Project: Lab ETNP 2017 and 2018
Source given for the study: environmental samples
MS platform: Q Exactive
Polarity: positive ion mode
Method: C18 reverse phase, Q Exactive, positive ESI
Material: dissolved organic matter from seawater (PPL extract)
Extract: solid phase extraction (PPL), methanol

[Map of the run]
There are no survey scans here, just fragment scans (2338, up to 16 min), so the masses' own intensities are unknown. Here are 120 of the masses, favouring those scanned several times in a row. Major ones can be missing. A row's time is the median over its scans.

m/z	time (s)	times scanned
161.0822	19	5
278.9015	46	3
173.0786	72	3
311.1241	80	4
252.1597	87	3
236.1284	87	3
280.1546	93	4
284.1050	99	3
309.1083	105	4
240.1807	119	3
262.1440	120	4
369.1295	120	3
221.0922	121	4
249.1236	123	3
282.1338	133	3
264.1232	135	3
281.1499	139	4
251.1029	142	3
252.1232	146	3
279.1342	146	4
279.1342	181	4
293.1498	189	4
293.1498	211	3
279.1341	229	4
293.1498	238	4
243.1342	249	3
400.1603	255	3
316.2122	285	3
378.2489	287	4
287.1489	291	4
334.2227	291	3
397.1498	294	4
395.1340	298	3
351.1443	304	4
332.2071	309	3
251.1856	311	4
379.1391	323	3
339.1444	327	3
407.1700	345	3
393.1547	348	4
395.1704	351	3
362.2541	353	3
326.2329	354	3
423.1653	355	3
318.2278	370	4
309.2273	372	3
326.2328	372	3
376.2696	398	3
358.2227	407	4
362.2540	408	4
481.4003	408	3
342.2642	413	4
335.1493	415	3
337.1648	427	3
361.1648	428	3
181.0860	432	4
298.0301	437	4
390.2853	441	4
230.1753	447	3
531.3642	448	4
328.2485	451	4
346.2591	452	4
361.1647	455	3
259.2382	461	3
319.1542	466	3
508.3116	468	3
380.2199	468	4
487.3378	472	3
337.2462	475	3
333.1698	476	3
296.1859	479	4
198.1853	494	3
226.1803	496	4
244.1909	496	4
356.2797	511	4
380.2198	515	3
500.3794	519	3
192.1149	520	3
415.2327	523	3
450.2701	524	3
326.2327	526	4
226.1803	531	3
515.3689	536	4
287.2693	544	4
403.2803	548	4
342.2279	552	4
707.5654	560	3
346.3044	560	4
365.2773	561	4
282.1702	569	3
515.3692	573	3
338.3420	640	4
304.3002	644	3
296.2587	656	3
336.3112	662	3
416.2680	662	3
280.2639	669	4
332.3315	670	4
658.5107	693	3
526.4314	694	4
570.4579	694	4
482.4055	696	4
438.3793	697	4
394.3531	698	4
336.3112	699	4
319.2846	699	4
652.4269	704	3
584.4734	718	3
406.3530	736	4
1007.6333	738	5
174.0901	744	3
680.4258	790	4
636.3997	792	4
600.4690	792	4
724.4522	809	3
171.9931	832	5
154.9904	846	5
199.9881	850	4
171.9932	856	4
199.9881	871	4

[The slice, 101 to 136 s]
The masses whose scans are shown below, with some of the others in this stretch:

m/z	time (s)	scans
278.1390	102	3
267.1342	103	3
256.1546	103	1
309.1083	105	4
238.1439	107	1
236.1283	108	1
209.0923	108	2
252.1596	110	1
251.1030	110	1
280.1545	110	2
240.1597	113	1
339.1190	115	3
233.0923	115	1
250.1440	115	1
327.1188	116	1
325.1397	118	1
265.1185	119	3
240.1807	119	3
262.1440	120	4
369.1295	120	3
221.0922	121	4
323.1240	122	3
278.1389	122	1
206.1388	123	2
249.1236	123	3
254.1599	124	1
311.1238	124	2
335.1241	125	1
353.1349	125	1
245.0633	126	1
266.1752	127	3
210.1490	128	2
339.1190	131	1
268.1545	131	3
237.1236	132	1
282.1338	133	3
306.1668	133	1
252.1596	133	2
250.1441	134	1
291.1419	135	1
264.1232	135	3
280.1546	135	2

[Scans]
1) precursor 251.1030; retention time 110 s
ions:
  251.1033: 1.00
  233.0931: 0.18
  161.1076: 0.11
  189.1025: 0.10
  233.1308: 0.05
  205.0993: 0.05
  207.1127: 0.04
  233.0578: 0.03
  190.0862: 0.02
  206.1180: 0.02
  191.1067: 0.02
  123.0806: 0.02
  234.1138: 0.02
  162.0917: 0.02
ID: Composition C12H15N2O4+; not identified further.
Peaks:
  m/z 251.1033 precursor
  m/z 233.0931 C12H13N2O3+ (loss of H2O)
  m/z 207.1127 C11H15N2O2+ (loss of CO2)
  m/z 190.0862 C11H12NO2+ (loss of CH3NO2)
  m/z 189.1025 C11H13N2O+ (loss of CH2O3)
  m/z 162.0917 C10H12NO+ (loss of C2H3NO3)
  m/z 161.1076 C10H13N2+ (loss of C2H2O4)
  m/z 123.0806 C8H11O+

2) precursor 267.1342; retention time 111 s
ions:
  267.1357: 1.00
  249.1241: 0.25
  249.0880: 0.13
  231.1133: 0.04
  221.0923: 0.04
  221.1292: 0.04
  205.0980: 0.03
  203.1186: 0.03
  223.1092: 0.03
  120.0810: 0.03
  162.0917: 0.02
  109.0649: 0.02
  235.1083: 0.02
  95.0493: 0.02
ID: Composition C13H19N2O4+; not identified further.
Peaks:
  m/z 267.1357 precursor
  m/z 249.1241 C13H17N2O3+ (loss of H2O)
  m/z 235.1083 C12H15N2O3+ (loss of CH4O)
  m/z 231.1133 C13H15N2O2+ (loss of 2 H2O)
  m/z 221.1292 C12H17N2O2+ (loss of CH2O2)
  m/z 221.0923 C11H13N2O3+ (loss of C2H6O)
  m/z 205.0980 C11H13N2O2+ (loss of C2H6O2)
  m/z 203.1186 C12H15N2O+ (loss of CH2O2 + H2O)
  m/z 162.0917 C10H12NO+
  m/z 120.0810 C8H10N+
  m/z 109.0649 C7H9O+
  m/z 95.0493 C6H7O+

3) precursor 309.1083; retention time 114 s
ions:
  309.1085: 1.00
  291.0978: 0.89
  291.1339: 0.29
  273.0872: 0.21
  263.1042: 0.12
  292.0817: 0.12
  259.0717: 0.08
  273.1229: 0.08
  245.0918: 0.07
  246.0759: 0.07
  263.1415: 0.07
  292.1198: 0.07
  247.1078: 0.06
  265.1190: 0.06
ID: Composition C14H17N2O6+; not identified further.
Peaks:
  m/z 309.1085 precursor
  m/z 292.0817 C14H14NO6+ (loss of NH3)
  m/z 291.0978 C14H15N2O5+ (loss of H2O)
  m/z 273.0872 C14H13N2O4+ (loss of 2 H2O)
  m/z 265.1190 C13H17N2O4+ (loss of CO2)
  m/z 259.0717 C13H11N2O4+
  m/z 247.1078 C13H15N2O3+ (loss of CH2O3)
  m/z 246.0759 C13H12NO4+ (loss of CH5NO2)
  m/z 245.0918 C13H13N2O3+ (loss of CH2O2 + H2O)

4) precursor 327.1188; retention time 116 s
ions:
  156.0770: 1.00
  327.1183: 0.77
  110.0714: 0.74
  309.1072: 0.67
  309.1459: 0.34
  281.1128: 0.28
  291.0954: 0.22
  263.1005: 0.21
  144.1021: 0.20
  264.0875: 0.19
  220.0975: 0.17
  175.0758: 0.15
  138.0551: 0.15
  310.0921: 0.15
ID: Composition C14H19N2O7+; not identified further. This ion alone may not settle the call.

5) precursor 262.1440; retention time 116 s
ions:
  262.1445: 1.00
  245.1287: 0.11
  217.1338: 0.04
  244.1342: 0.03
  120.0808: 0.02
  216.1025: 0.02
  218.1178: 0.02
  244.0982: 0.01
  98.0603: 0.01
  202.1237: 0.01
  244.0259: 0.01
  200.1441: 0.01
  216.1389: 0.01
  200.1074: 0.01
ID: Best ion formula, uncertain: C15H20NO3+.

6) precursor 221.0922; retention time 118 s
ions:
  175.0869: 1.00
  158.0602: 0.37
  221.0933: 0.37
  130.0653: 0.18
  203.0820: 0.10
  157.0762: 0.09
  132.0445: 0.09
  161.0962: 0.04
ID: [M+H]+ of C11H12N2O3; best candidate, uncertain: Oxindolylalanine, NC(CC1C(=O)Nc2ccccc21)C(=O)O. Likely class: Indoles and derivatives.
Candidates for C11H12N2O3 [M+H]+, with the chance of each:
  Oxindolylalanine, NC(CC1C(=O)Nc2ccccc21)C(=O)O (64%)
  O=C(O)C1CC2c3ccccc3NOC2N1 (4%)
  2-(3-amino-2-oxo-3,4-dihydro-1H-quinolin-4-yl)acetic acid, NC1C(=O)Nc2ccccc2C1CC(=O)O (4%)
  O=C(O)C1CC2(O)c3ccccc3NC2N1 (3%)
  something else (25%)
Peaks:
  m/z 221.0933 precursor
  m/z 203.0820 C11H11N2O2+ (loss of H2O)
  m/z 175.0869 C10H11N2O+ (loss of CH2O2)
  m/z 158.0602 C10H8NO+ (loss of CH5NO2)
  m/z 157.0762 C10H9N2+ (loss of CH2O2 + H2O)
  m/z 132.0445 C8H6NO+ (loss of C3H7NO2)
  m/z 130.0653 C9H8N+ (loss of C2H5NO3)

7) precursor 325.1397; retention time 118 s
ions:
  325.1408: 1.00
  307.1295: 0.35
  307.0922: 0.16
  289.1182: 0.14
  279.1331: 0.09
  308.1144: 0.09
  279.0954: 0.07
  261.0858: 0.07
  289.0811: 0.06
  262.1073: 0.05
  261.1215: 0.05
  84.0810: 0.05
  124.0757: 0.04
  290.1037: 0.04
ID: Likely formula C15H20N2O6 ([M+H]+, ion C15H21N2O6+).
Peaks:
  m/z 325.1408 precursor
  m/z 307.1295 C15H19N2O5+ (loss of H2O)
  m/z 289.1182 C15H17N2O4+ (loss of 2 H2O)
  m/z 262.1073 C14H16NO4+ (loss of CH5NO2)
  m/z 124.0757 C7H10NO+
  m/z 84.0810 C5H10N+

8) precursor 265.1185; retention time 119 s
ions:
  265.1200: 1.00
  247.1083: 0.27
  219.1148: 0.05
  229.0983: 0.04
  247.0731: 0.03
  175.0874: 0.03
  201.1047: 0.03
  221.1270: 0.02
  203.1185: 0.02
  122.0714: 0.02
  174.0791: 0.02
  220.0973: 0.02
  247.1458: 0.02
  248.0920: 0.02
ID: Composition C13H17N2O4+; not identified further.
Peaks:
  m/z 265.1200 precursor
  m/z 248.0920 C13H14NO4+ (loss of NH3)
  m/z 247.1083 C13H15N2O3+ (loss of H2O)
  m/z 229.0983 C13H13N2O2+ (loss of 2 H2O)
  m/z 220.0973 C12H14NO3+ (loss of CH3NO)
  m/z 203.1185 C12H15N2O+ (loss of CH2O3)
  m/z 175.0874 C10H11N2O+ (loss of C3H6O3)

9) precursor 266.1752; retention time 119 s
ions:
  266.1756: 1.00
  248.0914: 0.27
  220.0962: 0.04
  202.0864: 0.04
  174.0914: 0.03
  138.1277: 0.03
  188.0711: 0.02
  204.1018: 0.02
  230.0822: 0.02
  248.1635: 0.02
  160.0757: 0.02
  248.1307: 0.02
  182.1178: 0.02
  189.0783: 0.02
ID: Composition C15H24NO3+; not identified further.

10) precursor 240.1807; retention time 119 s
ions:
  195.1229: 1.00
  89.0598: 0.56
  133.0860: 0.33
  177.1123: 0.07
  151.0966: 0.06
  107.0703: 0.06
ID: Likely 3,6,9,12-Tetraoxatetradecan-1-ol, CCOCCOCCOCCOCCO (C10H22O5, [M+NH4]+). Likely class: Organooxygen compounds.
Candidates for C10H22O5 [M+NH4]+, with the chance of each:
  3,6,9,12-Tetraoxatetradecan-1-ol, CCOCCOCCOCCOCCO (73%)
  something else (27%)
Peaks:
  m/z 195.1229 C8H19O5+ (loss of C2H7N)
  m/z 177.1123 C8H17O4+
  m/z 151.0966 C6H15O4+ (*OCCOCCOCCO)
  m/z 107.0703 C4H11O3+ (*OCCOCCO)
  m/z 89.0598 C4H9O2+

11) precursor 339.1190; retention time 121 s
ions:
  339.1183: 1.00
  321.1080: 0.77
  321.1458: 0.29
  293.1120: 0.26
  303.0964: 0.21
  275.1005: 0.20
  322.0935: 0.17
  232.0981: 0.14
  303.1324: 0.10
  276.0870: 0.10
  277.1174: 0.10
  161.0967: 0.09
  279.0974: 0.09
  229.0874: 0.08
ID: Likely formula C15H18N2O7 ([M+H]+, ion C15H19N2O7+).
Peaks:
  m/z 339.1183 precursor
  m/z 321.1080 C15H17N2O6+ (loss of H2O)
  m/z 279.0974 C13H15N2O5+ (loss of C2H4O2)
  m/z 276.0870 C14H14NO5+ (loss of CH5NO2)
  m/z 275.1005 C11H17NO7+•
  m/z 232.0981 C13H14NO3+
  m/z 161.0967 C11H13O+

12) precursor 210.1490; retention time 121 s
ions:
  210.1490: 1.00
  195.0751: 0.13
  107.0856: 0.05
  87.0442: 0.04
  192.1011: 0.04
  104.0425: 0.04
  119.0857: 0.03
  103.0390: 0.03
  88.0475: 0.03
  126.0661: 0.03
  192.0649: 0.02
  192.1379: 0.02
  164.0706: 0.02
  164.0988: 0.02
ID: Best ion formula, uncertain: C12H20NO2+.

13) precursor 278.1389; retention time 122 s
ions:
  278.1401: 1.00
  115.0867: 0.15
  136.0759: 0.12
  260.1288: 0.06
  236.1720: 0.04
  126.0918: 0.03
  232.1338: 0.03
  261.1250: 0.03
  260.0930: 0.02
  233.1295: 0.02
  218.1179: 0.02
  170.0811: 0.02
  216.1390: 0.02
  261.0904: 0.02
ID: Composition C15H20NO4+; not identified further.
Peaks:
  m/z 278.1401 precursor
  m/z 260.1288 C15H18NO3+ (loss of H2O)
  m/z 232.1338 C14H18NO2+ (loss of CH2O2)
  m/z 218.1179 C13H16NO2+ (loss of C2H4O2)
  m/z 216.1390 C14H18NO+ (loss of CH2O3)
  m/z 170.0811 C8H12NO3+
  m/z 136.0759 C8H10NO+
  m/z 126.0918 C7H12NO+

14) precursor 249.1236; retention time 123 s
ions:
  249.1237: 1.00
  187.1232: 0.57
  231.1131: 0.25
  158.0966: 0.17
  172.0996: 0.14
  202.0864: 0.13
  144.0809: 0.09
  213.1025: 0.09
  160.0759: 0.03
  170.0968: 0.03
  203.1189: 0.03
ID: Composition C13H17N2O3+; not identified further. May be an in-source fragment.
Peaks:
  m/z 249.1237 precursor
  m/z 231.1131 C13H15N2O2+ (loss of H2O)
  m/z 213.1025 C13H13N2O+ (loss of 2 H2O)
  m/z 203.1189 C12H15N2O+ (loss of CH2O2)
  m/z 202.0864 C12H12NO2+ (loss of CH5NO)
  m/z 187.1232 C12H15N2+ (loss of CH2O3)
  m/z 172.0996 C11H12N2+•
  m/z 170.0968 C12H12N+ (loss of CH5NO3)
  m/z 160.0759 C10H10NO+ (loss of C3H7NO2)
  m/z 158.0966 C11H12N+ (loss of C2H5NO3)
  m/z 144.0809 C10H10N+

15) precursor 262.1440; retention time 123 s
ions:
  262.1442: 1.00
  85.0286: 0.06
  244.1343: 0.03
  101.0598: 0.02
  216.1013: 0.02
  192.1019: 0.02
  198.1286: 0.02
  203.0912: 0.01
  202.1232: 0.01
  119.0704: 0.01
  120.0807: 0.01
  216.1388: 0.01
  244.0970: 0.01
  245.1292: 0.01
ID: Composition C15H20NO3+; not identified further.
Peaks:
  m/z 262.1442 precursor
  m/z 244.1343 C15H18NO2+ (loss of H2O)
  m/z 216.1388 C14H18NO+ (loss of CH2O2)
  m/z 216.1013 C13H14NO2+ (loss of C2H6O)
  m/z 202.1232 C13H16NO+ (loss of C2H4O2)
  m/z 198.1286 C14H16N+ (loss of CH2O2 + H2O)
  m/z 192.1019 C11H14NO2+ (loss of C4H6O)
  m/z 120.0807 C8H10N+
  m/z 119.0704 C5H11O3+
  m/z 101.0598 C5H9O2+
  m/z 85.0286 C4H5O2+

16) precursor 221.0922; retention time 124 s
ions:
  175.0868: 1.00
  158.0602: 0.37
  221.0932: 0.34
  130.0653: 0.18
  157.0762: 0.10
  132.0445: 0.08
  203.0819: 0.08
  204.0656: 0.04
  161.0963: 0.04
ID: [M+H]+ of C11H12N2O3; best candidate, uncertain: Oxindolylalanine, NC(CC1C(=O)Nc2ccccc21)C(=O)O. Likely class: Indoles and derivatives.
Candidates for C11H12N2O3 [M+H]+, with the chance of each:
  Oxindolylalanine, NC(CC1C(=O)Nc2ccccc21)C(=O)O (64%)
  O=C(O)C1CC2c3ccccc3NOC2N1 (4%)
  2-(3-amino-2-oxo-3,4-dihydro-1H-quinolin-4-yl)acetic acid, NC1C(=O)Nc2ccccc2C1CC(=O)O (4%)
  O=C(O)C1CC2(O)c3ccccc3NC2N1 (3%)
  something else (25%)
Peaks:
  m/z 221.0932 precursor
  m/z 204.0656 C11H10NO3+ (loss of NH3)
  m/z 203.0819 C11H11N2O2+ (loss of H2O)
  m/z 175.0868 C10H11N2O+ (loss of CH2O2)
  m/z 158.0602 C10H8NO+ (loss of CH5NO2)
  m/z 157.0762 C10H9N2+ (loss of CH2O2 + H2O)
  m/z 132.0445 C8H6NO+ (loss of C3H7NO2)
  m/z 130.0653 C9H8N+ (loss of C2H5NO3)

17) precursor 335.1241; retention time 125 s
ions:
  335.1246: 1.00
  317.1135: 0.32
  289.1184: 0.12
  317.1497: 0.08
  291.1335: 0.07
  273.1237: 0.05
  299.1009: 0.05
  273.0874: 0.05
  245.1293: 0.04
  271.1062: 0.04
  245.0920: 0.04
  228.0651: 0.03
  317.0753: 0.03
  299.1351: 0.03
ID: Composition C16H19N2O6+; not identified further.
Peaks:
  m/z 335.1246 precursor
  m/z 317.1135 C16H17N2O5+ (loss of H2O)
  m/z 291.1335 C15H19N2O4+ (loss of CO2)
  m/z 289.1184 C15H17N2O4+ (loss of CH2O2)
  m/z 273.1237 C15H17N2O3+ (loss of CH2O3)
  m/z 273.0874 C14H13N2O4+ (loss of C2H6O2)
  m/z 271.1062 C12H17NO6+•
  m/z 245.1293 C14H17N2O2+ (loss of C2H2O4)
  m/z 245.0920 C13H13N2O3+ (loss of C3H6O3)
  m/z 228.0651 C13H10NO3+

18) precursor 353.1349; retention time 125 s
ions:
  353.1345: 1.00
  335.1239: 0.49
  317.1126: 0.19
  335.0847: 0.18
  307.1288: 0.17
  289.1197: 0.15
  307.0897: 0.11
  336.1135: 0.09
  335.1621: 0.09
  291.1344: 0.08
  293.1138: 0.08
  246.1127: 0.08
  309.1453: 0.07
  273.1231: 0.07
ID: Best ion formula, uncertain: C16H21N2O7+.
Peaks:
  m/z 353.1345 precursor
  m/z 335.1239 C16H19N2O6+ (loss of H2O)
  m/z 317.1126 C16H17N2O5+ (loss of 2 H2O)
  m/z 309.1453 C15H21N2O5+ (loss of CO2)
  m/z 307.1288 C15H19N2O5+ (loss of CH2O2)
  m/z 293.1138 C14H17N2O5+ (loss of C2H4O2)
  m/z 291.1344 C15H19N2O4+ (loss of CH2O3)
  m/z 273.1231 C15H17N2O3+ (loss of CH4O4)
  m/z 246.1127 C14H16NO3+

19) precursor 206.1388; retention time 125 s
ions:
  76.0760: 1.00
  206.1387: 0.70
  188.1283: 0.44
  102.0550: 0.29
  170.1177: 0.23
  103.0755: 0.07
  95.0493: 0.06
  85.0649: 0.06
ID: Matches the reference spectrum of Dexpanthenol. Formula C9H19NO4, ion [M+H]+, structure CC(C)(CO)C(O)C(=O)NCCCO. (Fatty Acyls).
Peaks:
  m/z 206.1387 precursor
  m/z 188.1283 C9H18NO3+ (loss of H2O)
  m/z 170.1177 C9H16NO2+ (loss of 2 H2O)
  m/z 103.0755 C5H11O2+ (*C(O)C(C)(C)CO)
  m/z 102.0550 C4H8NO2+ (*C(=O)NCCCO)
  m/z 95.0493 C6H7O+
  m/z 85.0649 C5H9O+
  m/z 76.0760 C3H10NO+

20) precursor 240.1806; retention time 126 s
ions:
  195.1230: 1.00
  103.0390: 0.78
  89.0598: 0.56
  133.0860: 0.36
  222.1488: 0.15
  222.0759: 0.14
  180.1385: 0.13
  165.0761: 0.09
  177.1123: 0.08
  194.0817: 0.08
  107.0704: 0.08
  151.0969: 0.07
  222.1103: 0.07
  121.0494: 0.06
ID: Likely formula C10H22O5 ([M+NH4]+, ion C10H26NO5+). Likely class: Organooxygen compounds.
Candidates for C10H22O5 [M+NH4]+, with the chance of each:
  3,6,9,12-Tetraoxatetradecan-1-ol, CCOCCOCCOCCOCCO (43%)
  something else (57%)
Peaks:
  m/z 195.1230 C8H19O5+ (loss of C2H7N)
  m/z 177.1123 C8H17O4+
  m/z 151.0969 C6H15O4+ (loss of C4H11NO)
  m/z 121.0494 C4H9O4+
  m/z 107.0704 C4H11O3+
  m/z 103.0390 C4H7O3+
  m/z 89.0598 C4H9O2+

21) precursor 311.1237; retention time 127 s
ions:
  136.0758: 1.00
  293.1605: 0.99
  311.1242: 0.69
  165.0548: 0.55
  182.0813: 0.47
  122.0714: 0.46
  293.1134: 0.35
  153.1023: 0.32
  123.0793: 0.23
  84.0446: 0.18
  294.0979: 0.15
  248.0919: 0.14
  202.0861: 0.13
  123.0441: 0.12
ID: [M+H]+ of C14H18N2O6; best candidate, uncertain: Glutamyltyrosine, NC(CCC(=O)NC(Cc1ccc(O)cc1)C(=O)O)C(=O)O.
Candidates for C14H18N2O6 [M+H]+, with the chance of each:
  Glutamyltyrosine, NC(CCC(=O)NC(Cc1ccc(O)cc1)C(=O)O)C(=O)O (50%)
  something else (50%)
Peaks:
  m/z 311.1242 precursor
  m/z 294.0979 C14H16NO6+ (loss of NH3)
  m/z 293.1134 C14H17N2O5+ (loss of H2O)
  m/z 248.0919 C13H14NO4+ (loss of CH5NO2)
  m/z 202.0861 C12H12NO2+
  m/z 182.0813 C9H12NO3+
  m/z 165.0548 C9H9O3+
  m/z 153.1023 C8H13N2O+
  m/z 136.0758 C8H10NO+
  m/z 123.0441 C7H7O2+
  m/z 84.0446 C4H6NO+

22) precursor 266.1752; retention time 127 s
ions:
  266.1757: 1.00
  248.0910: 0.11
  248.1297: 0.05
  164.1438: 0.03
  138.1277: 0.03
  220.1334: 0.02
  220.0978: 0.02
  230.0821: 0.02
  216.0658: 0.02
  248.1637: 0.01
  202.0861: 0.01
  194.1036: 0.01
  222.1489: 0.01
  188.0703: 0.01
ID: Composition C15H24NO3+; not identified further. A better scan would help confirm this.

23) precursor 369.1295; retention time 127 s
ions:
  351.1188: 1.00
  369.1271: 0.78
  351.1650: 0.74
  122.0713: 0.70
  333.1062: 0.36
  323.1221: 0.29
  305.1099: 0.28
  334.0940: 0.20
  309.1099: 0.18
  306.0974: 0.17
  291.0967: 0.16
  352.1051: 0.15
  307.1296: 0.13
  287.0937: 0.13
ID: Mass differences fit H2O to 351.1188. Small ions: 122.0713 C6H8N3+.

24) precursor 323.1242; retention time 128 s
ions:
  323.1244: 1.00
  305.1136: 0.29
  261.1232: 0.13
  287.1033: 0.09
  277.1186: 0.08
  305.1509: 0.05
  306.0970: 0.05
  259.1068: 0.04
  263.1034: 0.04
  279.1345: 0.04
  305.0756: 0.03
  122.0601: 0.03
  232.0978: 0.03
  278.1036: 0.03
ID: Composition C15H19N2O6+; not identified further.
Peaks:
  m/z 323.1244 precursor
  m/z 306.0970 C15H16NO6+ (loss of NH3)
  m/z 305.1136 C15H17N2O5+ (loss of H2O)
  m/z 287.1033 C15H15N2O4+ (loss of 2 H2O)
  m/z 279.1345 C14H19N2O4+ (loss of CO2)
  m/z 277.1186 C14H17N2O4+ (loss of CH2O2)
  m/z 263.1034 C13H15N2O4+ (loss of C2H4O2)
  m/z 261.1232 C14H17N2O3+ (loss of CH2O3)
  m/z 232.0978 C13H14NO3+ (loss of C2H5NO3)
  m/z 122.0601 C7H8NO+

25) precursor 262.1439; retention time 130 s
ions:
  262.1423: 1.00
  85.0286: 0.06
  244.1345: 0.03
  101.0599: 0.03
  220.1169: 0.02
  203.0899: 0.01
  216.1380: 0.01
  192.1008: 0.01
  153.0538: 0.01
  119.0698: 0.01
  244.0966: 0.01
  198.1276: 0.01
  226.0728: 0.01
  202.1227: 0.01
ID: Mass differences fit H2O to 244.1345, CH2O2 to 216.1380, C2H4O2 to 202.1227, CH2O2 + H2O to 198.1276. Small ions: 101.0599 C5H9O2+, 85.0286 C4H5O2+.

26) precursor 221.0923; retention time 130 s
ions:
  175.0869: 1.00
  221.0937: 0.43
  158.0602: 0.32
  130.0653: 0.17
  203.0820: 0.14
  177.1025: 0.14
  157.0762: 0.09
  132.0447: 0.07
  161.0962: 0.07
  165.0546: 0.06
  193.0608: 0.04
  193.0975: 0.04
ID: [M+H]+ of C11H12N2O3; best candidate, uncertain: Oxindolylalanine, NC(CC1C(=O)Nc2ccccc21)C(=O)O.
Candidates for C11H12N2O3 [M+H]+, with the chance of each:
  Oxindolylalanine, NC(CC1C(=O)Nc2ccccc21)C(=O)O (62%)
  O=C(O)C1CC2c3ccccc3NOC2N1 (4%)
  2-(3-amino-2-oxo-3,4-dihydro-1H-quinolin-4-yl)acetic acid, NC1C(=O)Nc2ccccc2C1CC(=O)O (4%)
  O=C(O)C1CC2(O)c3ccccc3NC2N1 (3%)
  something else (27%)
Peaks:
  m/z 221.0937 precursor
  m/z 203.0820 C11H11N2O2+ (loss of H2O)
  m/z 193.0975 C10H13N2O2+ (loss of CO)
  m/z 193.0608 C9H9N2O3+ (loss of C2H4)
  m/z 177.1025 C10H13N2O+ (loss of CO2)
  m/z 175.0869 C10H11N2O+ (loss of CH2O2)
  m/z 165.0546 C9H9O3+ (loss of C2H4N2)
  m/z 158.0602 C10H8NO+ (loss of CH5NO2)
  m/z 157.0762 C10H9N2+ (loss of CH2O2 + H2O)
  m/z 132.0447 C8H6NO+ (loss of C3H7NO2)
  m/z 130.0653 C9H8N+ (loss of C2H5NO3)

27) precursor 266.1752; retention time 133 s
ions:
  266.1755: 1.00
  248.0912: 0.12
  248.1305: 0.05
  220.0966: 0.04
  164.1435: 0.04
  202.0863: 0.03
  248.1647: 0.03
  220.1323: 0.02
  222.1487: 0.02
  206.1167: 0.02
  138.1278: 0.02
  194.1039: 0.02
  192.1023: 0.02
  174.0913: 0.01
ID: Best ion formula, uncertain: C15H24NO3+.

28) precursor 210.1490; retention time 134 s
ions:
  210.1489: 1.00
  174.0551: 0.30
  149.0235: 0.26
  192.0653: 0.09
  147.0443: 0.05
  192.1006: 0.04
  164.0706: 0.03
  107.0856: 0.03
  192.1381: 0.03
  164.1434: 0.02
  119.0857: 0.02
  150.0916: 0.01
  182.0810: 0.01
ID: Best ion formula, uncertain: C12H20NO2+.

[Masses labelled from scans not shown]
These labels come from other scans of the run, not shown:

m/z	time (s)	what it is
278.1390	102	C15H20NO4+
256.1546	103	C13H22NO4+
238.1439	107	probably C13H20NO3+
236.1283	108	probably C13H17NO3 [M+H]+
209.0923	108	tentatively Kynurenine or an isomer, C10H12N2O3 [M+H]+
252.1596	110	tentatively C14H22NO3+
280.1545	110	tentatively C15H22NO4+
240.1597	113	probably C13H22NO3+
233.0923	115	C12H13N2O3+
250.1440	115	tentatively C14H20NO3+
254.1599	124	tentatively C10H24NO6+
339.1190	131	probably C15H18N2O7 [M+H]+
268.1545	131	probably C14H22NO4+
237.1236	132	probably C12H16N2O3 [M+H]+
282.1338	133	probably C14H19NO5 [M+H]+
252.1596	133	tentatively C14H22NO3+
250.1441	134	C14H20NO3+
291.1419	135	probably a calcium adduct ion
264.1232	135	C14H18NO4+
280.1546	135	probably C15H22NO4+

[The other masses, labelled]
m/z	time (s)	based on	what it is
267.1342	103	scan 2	C13H19N2O4+
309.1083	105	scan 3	C14H17N2O6+
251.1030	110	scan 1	C12H15N2O4+
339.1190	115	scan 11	probably C15H18N2O7 [M+H]+
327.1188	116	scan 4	probably C14H19N2O7+
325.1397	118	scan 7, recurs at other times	probably C15H20N2O6 [M+H]+ (perhaps background, or a peak's tail)
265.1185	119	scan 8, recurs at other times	C13H17N2O4+ (perhaps background, or a peak's tail)
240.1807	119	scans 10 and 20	likely 3,6,9,12-Tetraoxatetradecan-1-ol, C10H22O5 [M+NH4]+, usually a lab contaminant
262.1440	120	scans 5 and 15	tentatively C15H20NO3+
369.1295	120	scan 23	not assigned
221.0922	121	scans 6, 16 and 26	tentatively Oxindolylalanine, C11H12N2O3 [M+H]+
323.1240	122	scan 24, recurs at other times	C15H19N2O6+ (perhaps background, or a peak's tail)
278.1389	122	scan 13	C15H20NO4+
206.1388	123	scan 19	putatively Dexpanthenol, C9H19NO4 [M+H]+
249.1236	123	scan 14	C13H17N2O3+
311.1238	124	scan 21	tentatively Glutamyltyrosine, C14H18N2O6 [M+H]+
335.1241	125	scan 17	C16H19N2O6+
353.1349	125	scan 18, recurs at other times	tentatively C16H21N2O7+ (perhaps background, or a peak's tail)
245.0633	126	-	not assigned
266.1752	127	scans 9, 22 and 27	probably C15H24NO3+
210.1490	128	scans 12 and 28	tentatively C12H20NO2+
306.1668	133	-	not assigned